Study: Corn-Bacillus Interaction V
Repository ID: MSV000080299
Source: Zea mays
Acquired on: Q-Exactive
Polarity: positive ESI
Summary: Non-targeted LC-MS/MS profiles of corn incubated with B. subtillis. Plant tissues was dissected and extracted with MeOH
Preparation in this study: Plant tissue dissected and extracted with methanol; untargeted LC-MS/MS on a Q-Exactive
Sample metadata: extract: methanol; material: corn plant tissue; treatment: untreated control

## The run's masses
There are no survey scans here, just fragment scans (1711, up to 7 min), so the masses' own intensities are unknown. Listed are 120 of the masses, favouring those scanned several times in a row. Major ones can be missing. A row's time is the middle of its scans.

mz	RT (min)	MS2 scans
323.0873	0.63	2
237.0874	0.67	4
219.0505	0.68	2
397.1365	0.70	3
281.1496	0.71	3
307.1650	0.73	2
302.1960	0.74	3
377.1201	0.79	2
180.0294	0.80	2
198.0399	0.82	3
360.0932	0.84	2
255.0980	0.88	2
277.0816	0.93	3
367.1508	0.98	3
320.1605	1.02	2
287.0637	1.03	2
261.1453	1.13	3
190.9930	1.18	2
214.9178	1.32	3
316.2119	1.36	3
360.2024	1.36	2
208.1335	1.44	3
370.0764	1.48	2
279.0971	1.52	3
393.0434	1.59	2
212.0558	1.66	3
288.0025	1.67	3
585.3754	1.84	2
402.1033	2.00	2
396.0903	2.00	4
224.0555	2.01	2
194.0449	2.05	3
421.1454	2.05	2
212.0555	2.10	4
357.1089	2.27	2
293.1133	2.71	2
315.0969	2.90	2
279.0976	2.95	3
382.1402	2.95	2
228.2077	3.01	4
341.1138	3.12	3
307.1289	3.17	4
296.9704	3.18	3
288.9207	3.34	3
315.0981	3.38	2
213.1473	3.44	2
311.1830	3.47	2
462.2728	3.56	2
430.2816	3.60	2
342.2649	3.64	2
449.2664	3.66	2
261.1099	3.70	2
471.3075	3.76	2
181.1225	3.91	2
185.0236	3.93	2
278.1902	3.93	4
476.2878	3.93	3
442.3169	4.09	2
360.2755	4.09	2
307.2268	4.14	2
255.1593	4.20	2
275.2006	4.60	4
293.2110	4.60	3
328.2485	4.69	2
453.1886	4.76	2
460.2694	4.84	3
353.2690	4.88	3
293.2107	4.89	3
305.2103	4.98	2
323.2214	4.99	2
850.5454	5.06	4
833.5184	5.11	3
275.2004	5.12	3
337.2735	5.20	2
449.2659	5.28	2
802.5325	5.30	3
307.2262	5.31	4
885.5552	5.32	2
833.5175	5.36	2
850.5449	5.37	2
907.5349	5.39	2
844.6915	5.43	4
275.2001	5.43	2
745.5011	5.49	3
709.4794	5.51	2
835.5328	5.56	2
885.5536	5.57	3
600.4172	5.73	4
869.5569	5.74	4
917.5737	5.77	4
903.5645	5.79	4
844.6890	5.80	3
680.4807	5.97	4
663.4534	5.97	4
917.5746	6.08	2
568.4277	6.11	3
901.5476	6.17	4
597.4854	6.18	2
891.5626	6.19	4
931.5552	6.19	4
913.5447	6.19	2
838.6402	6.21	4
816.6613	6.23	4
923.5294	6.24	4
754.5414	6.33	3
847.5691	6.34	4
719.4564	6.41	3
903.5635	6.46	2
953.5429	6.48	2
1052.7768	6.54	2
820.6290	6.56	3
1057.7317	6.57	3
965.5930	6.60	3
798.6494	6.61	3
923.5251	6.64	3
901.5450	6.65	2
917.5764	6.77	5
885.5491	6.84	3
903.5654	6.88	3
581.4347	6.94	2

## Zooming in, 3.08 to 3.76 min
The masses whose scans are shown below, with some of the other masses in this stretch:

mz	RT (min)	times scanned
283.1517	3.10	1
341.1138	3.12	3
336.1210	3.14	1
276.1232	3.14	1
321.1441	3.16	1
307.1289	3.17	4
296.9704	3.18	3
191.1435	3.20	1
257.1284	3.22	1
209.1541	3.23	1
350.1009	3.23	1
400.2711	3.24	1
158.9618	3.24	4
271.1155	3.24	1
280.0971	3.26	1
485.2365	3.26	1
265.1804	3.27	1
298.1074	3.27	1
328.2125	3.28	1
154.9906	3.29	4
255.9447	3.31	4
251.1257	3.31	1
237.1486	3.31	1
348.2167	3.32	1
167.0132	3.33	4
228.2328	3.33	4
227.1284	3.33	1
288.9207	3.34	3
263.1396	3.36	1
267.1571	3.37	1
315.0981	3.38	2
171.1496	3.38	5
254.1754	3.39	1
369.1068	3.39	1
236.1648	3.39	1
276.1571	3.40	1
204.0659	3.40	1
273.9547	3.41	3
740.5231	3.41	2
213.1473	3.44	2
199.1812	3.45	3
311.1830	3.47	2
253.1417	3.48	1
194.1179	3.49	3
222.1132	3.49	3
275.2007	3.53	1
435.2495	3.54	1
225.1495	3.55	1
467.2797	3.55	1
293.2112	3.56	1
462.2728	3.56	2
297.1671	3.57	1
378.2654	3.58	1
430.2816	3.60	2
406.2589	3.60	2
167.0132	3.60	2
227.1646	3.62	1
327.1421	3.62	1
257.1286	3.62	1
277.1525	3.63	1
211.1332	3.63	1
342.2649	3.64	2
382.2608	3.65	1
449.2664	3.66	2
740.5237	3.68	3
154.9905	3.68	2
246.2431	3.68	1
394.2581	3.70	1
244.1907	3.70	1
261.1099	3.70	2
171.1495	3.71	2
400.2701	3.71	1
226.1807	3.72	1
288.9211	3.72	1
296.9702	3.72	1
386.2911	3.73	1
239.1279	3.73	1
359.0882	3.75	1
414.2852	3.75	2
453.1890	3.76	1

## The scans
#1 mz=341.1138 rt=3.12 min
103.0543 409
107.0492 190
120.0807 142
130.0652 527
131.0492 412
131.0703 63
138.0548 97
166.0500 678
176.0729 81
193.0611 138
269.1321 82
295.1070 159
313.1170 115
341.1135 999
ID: Best ion formula, uncertain: C18H17N2O5+. (p = 0.66).
Peaks:
  341.1135 C18H17N2O5+ precursor
  313.1170 C17H17N2O4+ (loss of CO)
  295.1070 C17H15N2O3+ (loss of CH2O2)
  193.0611 C9H9N2O3+
  166.0500 C8H8NO3+
  138.0548 C7H8NO2+
  131.0492 C9H7O+
  130.0652 C9H8N+
  120.0807 C8H10N+
  107.0492 C7H7O+
  103.0543 C8H7+

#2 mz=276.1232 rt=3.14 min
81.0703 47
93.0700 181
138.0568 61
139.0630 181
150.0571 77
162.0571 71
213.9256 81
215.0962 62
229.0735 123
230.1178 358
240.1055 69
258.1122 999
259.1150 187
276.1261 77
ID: C15H18NO4+; most likely C15H17NO4 as [M+H]+. No structure assigned. (p = 0.95).
Peaks:
  276.1261 C15H18NO4+ precursor
  258.1122 C15H16NO3+ (loss of H2O)
  230.1178 C14H16NO2+ (loss of CH2O2)
  229.0735 C13H11NO3+•
  139.0630 C7H9NO2+•
  93.0700 C7H9+
  81.0703 C6H9+

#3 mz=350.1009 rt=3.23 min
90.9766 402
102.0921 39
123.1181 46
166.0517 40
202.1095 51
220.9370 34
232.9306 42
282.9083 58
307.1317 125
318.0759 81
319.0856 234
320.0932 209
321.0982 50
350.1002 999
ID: Neutral losses: CH4O to 318.0759. Small ions: 102.0921 C5H12NO+.

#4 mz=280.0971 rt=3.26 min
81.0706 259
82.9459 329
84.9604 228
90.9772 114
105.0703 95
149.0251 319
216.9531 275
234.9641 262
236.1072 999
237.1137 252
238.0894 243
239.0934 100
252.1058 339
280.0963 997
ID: Neutral losses: CO2 to 236.1072. Small ions: 105.0703 C8H9+, 81.0706 C6H9+.

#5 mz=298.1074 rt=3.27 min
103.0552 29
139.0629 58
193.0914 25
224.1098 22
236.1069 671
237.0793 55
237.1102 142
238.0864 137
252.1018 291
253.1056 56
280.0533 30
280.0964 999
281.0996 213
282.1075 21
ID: Best ion formula, uncertain: C17H16NO4+. (p = 0.57).
Peaks:
  280.0964 C17H14NO3+ (loss of H2O)
  252.1018 C16H14NO2+ (loss of CH2O2)
  238.0864 C15H12NO2+ (loss of C2H4O2)
  236.1069 C16H14NO+ (loss of CH2O3)

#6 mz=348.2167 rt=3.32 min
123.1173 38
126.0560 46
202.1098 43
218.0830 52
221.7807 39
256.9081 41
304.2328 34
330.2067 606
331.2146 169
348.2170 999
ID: Ion formula C20H30NO4+; adduct and structure open. (p = 0.92).
Peaks:
  348.2170 C20H30NO4+ precursor
  331.2146 C20H29NO3+•
  330.2067 C20H28NO3+ (loss of H2O)
  126.0560 C6H8NO2+
  123.1173 C9H15+

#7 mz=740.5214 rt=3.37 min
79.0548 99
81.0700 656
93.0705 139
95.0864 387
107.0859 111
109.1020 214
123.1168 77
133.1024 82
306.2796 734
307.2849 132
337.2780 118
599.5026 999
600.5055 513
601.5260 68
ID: Level 3: PE 36:4 | C41H74NO8P | [M+H]+.
Peaks:
  599.5026 C39H67O4+
  337.2780 C24H35N+•
  306.2796 C20H36NO+
  133.1024 C10H13+
  123.1168 C9H15+
  109.1020 C8H13+
  107.0859 C8H11+
  95.0864 C7H11+
  93.0705 C7H9+
  81.0700 C6H9+
  79.0548 C6H7+

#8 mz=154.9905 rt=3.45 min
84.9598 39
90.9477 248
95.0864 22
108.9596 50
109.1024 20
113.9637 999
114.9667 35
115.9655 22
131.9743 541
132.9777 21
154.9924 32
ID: Likely inorganic or metal-containing ion. (p = 0.80)

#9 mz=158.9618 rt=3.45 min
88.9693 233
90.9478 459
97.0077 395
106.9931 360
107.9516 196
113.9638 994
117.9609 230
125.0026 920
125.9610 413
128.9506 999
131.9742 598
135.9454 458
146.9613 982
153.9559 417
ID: Likely salt cluster ion. (p = 0.80)

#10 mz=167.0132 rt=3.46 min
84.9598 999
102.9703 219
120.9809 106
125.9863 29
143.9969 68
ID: Likely inorganic or metal-containing ion. (p = 0.80)

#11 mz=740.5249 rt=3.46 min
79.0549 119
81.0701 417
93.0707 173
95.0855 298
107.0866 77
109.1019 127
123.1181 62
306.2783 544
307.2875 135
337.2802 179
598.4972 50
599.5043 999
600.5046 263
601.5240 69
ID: Fragments are those of a phosphatidylethanolamine. Mass fits PE 36:4, C41H74NO8P, as [M+H]+.
Peaks:
  601.5240 C39H69O4+
  599.5043 C39H67O4+
  598.4972 C35H69NO4P+
  306.2783 C20H36NO+
  123.1181 C9H15+
  109.1019 C8H13+
  107.0866 C8H11+
  95.0855 C7H11+
  93.0707 C7H9+
  81.0701 C6H9+
  79.0549 C6H7+

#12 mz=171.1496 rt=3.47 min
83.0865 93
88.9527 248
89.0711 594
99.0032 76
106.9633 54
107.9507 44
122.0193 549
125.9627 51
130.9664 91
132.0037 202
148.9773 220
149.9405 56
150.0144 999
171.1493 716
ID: Best ion formula, uncertain: C9H19N2O+. This spectrum alone may not be enough to confirm it. Some main peaks are unassigned, so the spectrum may be mixed.

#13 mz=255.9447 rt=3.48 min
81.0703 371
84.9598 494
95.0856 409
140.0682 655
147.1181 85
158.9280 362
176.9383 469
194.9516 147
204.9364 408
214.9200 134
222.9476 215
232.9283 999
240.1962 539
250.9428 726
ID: Likely inorganic or metal-containing ion. (p = 0.80)

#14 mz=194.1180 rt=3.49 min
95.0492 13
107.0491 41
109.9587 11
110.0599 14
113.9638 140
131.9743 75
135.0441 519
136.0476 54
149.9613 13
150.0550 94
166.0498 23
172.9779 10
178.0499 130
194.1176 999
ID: C11H16NO2+; most likely C11H15NO2 as [M+H]+. No structure assigned. (p = 0.74).
Peaks:
  194.1176 C11H16NO2+ precursor
  150.0550 C8H8NO2+ (loss of C3H8)
  135.0441 C8H7O2+ (loss of C3H9N)
  107.0491 C7H7O+ (loss of C4H9NO)

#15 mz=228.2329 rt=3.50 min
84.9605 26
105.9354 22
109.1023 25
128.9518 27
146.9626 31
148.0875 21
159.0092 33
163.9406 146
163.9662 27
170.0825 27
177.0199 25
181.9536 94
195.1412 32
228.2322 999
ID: Best ion formula, uncertain: C14H30NO+. This scan alone may not settle the call.

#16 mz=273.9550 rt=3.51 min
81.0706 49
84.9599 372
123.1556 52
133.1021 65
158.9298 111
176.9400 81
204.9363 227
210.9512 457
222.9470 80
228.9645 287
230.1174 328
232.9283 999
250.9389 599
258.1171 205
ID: Likely inorganic or metal-containing ion. (p = 0.80)

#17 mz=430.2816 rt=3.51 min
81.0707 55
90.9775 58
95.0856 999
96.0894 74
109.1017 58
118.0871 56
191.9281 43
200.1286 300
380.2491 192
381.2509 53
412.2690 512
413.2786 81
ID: Best ion formula, uncertain: C22H40NO7+. This spectrum alone may not be enough to confirm it. (p = 0.53).
Peaks:
  412.2690 C22H38NO6+ (loss of H2O)
  200.1286 C10H18NO3+
  109.1017 C8H13+
  95.0856 C7H11+
  81.0707 C6H9+

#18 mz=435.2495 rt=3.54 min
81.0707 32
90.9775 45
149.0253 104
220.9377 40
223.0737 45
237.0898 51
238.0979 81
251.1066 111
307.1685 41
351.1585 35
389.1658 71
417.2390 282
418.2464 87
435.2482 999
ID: Neutral losses: H2O to 417.2390. Small ions: 81.0707 C6H9+.

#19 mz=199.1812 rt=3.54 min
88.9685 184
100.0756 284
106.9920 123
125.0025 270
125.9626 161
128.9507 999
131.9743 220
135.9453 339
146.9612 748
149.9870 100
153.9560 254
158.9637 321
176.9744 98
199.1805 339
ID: Best ion formula, uncertain: C11H23N2O+. This spectrum alone may not be enough to confirm it. Some main peaks are unassigned, so the spectrum may be mixed.

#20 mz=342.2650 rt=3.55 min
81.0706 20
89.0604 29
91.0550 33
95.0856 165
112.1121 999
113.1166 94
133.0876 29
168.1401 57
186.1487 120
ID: Candidate ion formulas, none certain: C19H36NO4+, score 0.78. Under C19H36NO4+: fragments: 186.1487 C10H20NO2+, 112.1121 C7H14N+, 95.0856 C7H11+.

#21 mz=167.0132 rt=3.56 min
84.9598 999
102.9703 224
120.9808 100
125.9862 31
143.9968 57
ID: Likely inorganic or metal-containing ion. (p = 0.80)

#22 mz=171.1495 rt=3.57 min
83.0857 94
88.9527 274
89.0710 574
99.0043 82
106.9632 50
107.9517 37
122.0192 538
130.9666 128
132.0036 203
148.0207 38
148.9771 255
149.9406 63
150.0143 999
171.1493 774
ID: Best ion formula, uncertain: C9H19N2O+. This spectrum alone may not be enough to confirm it. Some main peaks are unassigned, so the spectrum may be mixed.

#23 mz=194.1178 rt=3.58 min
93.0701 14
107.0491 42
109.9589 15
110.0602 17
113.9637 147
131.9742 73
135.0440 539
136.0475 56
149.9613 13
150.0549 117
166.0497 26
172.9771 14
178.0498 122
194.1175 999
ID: C11H16NO2+; most likely C11H15NO2 as [M+H]+. No structure assigned. (p = 0.74).
Peaks:
  194.1175 C11H16NO2+ precursor
  150.0549 C8H8NO2+ (loss of C3H8)
  135.0440 C8H7O2+ (loss of C3H9N)
  107.0491 C7H7O+ (loss of C4H9NO)

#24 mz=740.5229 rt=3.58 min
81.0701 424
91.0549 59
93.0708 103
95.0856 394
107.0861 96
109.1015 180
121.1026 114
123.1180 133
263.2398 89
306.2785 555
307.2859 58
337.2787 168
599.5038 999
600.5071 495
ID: Lipid: PE 36:4 (C41H74NO8P, [M+H]+).
Peaks:
  599.5038 C39H67O4+
  337.2787 C24H35N+•
  306.2785 C20H36NO+
  123.1180 C9H15+
  109.1015 C8H13+
  107.0861 C8H11+
  95.0856 C7H11+
  93.0708 C7H9+
  91.0549 C7H7+
  81.0701 C6H9+

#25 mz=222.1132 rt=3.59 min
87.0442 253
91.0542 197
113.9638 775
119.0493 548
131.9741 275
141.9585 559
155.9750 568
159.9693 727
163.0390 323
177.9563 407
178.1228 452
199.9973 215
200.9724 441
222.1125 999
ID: Best ion formula, uncertain: C12H16NO3+. This scan alone may not settle the call. Some main peaks are unassigned, so the spectrum may be mixed.

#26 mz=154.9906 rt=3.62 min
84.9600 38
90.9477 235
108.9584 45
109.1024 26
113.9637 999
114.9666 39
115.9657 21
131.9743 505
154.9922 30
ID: Likely inorganic or metal-containing ion. (p = 0.80)

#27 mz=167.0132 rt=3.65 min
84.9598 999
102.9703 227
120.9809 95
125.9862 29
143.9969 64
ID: Likely inorganic or metal-containing ion. (p = 0.80)

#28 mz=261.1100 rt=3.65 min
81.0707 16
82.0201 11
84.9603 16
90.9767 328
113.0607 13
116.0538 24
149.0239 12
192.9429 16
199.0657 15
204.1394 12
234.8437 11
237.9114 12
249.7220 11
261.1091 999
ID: Ion formula C13H18NaO4+; adduct and structure open. This ion alone may not settle the call.

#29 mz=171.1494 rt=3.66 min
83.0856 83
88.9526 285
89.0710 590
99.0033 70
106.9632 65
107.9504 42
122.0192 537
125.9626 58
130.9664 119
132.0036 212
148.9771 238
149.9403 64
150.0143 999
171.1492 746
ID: Best ion formula, uncertain: C9H19N2O+. This spectrum alone may not be enough to confirm it. Some main peaks are unassigned, so the spectrum may be mixed.

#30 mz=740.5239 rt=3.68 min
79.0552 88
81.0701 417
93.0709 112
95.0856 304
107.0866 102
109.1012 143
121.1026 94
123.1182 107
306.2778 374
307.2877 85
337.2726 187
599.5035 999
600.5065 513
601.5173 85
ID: [M+H]+ of PE 36:4, C41H74NO8P (rule-based lipid annotation). Sum composition; the individual chains are not resolved.
Peaks:
  601.5173 C39H69O4+
  599.5035 C39H67O4+
  337.2726 C21H37O3+
  306.2778 C20H36NO+
  109.1012 C8H13+
  107.0866 C8H11+
  95.0856 C7H11+
  93.0709 C7H9+
  81.0701 C6H9+
  79.0552 C6H7+

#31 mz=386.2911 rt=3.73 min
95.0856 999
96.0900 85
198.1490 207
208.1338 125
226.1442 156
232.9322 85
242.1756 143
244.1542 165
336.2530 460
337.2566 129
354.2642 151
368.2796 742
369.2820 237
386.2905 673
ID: C21H40NO5+; most likely C21H39NO5 as [M+H]+. No structure assigned. (p = 0.81).
Peaks:
  386.2905 C21H40NO5+ precursor
  368.2796 C21H38NO4+ (loss of H2O)
  354.2642 C20H36NO4+ (loss of CH4O)
  336.2530 C20H34NO3+
  244.1542 C12H22NO4+
  242.1756 C13H24NO3+
  226.1442 C12H20NO3+
  208.1338 C12H18NO2+
  198.1490 C11H20NO2+
  95.0856 C7H11+

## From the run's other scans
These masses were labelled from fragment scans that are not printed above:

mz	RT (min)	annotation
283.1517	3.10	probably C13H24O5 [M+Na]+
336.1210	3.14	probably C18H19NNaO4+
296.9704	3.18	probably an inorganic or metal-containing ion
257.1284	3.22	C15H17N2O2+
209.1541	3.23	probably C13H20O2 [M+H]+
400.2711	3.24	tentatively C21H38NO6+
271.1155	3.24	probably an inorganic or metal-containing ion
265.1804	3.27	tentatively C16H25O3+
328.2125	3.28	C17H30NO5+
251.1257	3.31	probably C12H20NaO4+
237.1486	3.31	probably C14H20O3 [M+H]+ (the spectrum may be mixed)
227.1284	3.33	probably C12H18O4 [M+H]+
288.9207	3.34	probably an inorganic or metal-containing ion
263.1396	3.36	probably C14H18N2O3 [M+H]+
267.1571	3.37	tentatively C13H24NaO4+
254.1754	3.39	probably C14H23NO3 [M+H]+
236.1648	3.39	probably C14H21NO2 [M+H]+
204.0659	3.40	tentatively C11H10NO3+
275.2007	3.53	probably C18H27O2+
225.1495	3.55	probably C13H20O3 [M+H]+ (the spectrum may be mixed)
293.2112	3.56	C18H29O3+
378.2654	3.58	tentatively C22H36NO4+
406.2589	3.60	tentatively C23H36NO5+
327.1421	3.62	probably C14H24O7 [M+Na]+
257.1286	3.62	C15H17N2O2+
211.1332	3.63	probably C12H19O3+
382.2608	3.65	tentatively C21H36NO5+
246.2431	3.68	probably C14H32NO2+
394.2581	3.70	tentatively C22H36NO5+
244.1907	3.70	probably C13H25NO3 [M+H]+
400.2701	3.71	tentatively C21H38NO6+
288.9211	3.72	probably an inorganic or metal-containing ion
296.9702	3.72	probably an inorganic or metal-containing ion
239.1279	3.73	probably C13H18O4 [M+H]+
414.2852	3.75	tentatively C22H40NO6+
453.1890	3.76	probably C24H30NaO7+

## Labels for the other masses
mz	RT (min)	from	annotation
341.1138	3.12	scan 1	tentatively C18H17N2O5+
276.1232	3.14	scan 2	probably C15H17NO4 [M+H]+
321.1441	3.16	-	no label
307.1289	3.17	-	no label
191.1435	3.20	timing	probably [M+H-H2O]+ of the molecule that gives 209.1541 (C13H20O2)
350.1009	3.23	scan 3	no label
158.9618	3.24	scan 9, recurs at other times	probably a salt cluster ion (perhaps background, or a peak's tail)
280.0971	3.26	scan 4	no label
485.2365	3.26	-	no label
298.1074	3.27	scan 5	tentatively C17H16NO4+
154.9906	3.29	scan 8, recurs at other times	probably an inorganic or metal-containing ion (perhaps background, or a peak's tail)
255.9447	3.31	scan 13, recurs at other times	probably an inorganic or metal-containing ion (perhaps background, or a peak's tail)
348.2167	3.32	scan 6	C20H30NO4+
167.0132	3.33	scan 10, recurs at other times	probably an inorganic or metal-containing ion (perhaps background, or a peak's tail)
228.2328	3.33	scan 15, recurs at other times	tentatively C14H30NO+ (perhaps background, or a peak's tail)
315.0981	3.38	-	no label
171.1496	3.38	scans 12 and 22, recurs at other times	tentatively C9H19N2O+ (the spectrum may be mixed) (perhaps background, or a peak's tail)
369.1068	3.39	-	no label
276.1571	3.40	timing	probably [M+Na]+ of the molecule that gives 254.1754 (C14H23NO3)
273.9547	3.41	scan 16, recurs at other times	probably an inorganic or metal-containing ion (perhaps background, or a peak's tail)
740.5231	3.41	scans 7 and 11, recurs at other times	PE 36:4, C41H74NO8P [M+H]+ (perhaps background, or a peak's tail)
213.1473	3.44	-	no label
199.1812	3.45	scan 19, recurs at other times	tentatively C11H23N2O+ (the spectrum may be mixed) (perhaps background, or a peak's tail)
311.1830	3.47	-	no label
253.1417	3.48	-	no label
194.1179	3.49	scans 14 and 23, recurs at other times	probably C11H15NO2 [M+H]+ (perhaps background, or a peak's tail)
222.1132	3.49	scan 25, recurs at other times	tentatively C12H16NO3+ (the spectrum may be mixed) (perhaps background, or a peak's tail)
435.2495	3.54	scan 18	no label
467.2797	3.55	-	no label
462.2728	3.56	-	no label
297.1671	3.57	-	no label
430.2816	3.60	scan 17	tentatively C22H40NO7+
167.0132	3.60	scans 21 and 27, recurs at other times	probably an inorganic or metal-containing ion (perhaps background, or a peak's tail)
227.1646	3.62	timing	probably [M+H-NH3]+ of the molecule that gives 244.1907 (C13H25NO3)
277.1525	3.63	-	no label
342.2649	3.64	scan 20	no label
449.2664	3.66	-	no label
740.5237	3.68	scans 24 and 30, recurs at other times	PE 36:4, C41H74NO8P [M+H]+ (perhaps background, or a peak's tail)
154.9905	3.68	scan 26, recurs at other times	probably an inorganic or metal-containing ion (perhaps background, or a peak's tail)
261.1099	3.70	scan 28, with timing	probably [M+Na]+ of the molecule that gives 239.1279 (C13H18O4)
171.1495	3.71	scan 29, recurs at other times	tentatively C9H19N2O+ (the spectrum may be mixed) (perhaps background, or a peak's tail)
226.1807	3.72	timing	probably [M+H-H2O]+ of the molecule that gives 244.1907 (C13H25NO3)
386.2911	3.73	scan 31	probably C21H39NO5 [M+H]+
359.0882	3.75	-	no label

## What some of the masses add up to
- At 3.23 min, 2 masses probably come from one molecule, C13H20O2: 209.1541 [M+H]+ and 191.1435 [M+H-H2O]+.
- At 3.39 min, 2 masses probably come from one molecule, C14H23NO3: 254.1754 [M+H]+ and 276.1571 [M+Na]+.
- At 3.70 min, 3 masses probably come from one molecule, C13H25NO3: 244.1907 [M+H]+, 226.1807 [M+H-H2O]+ and 227.1646 [M+H-NH3]+.
- At 3.73 min, 2 masses probably come from one molecule, C13H18O4: 239.1279 [M+H]+ and 261.1099 [M+Na]+.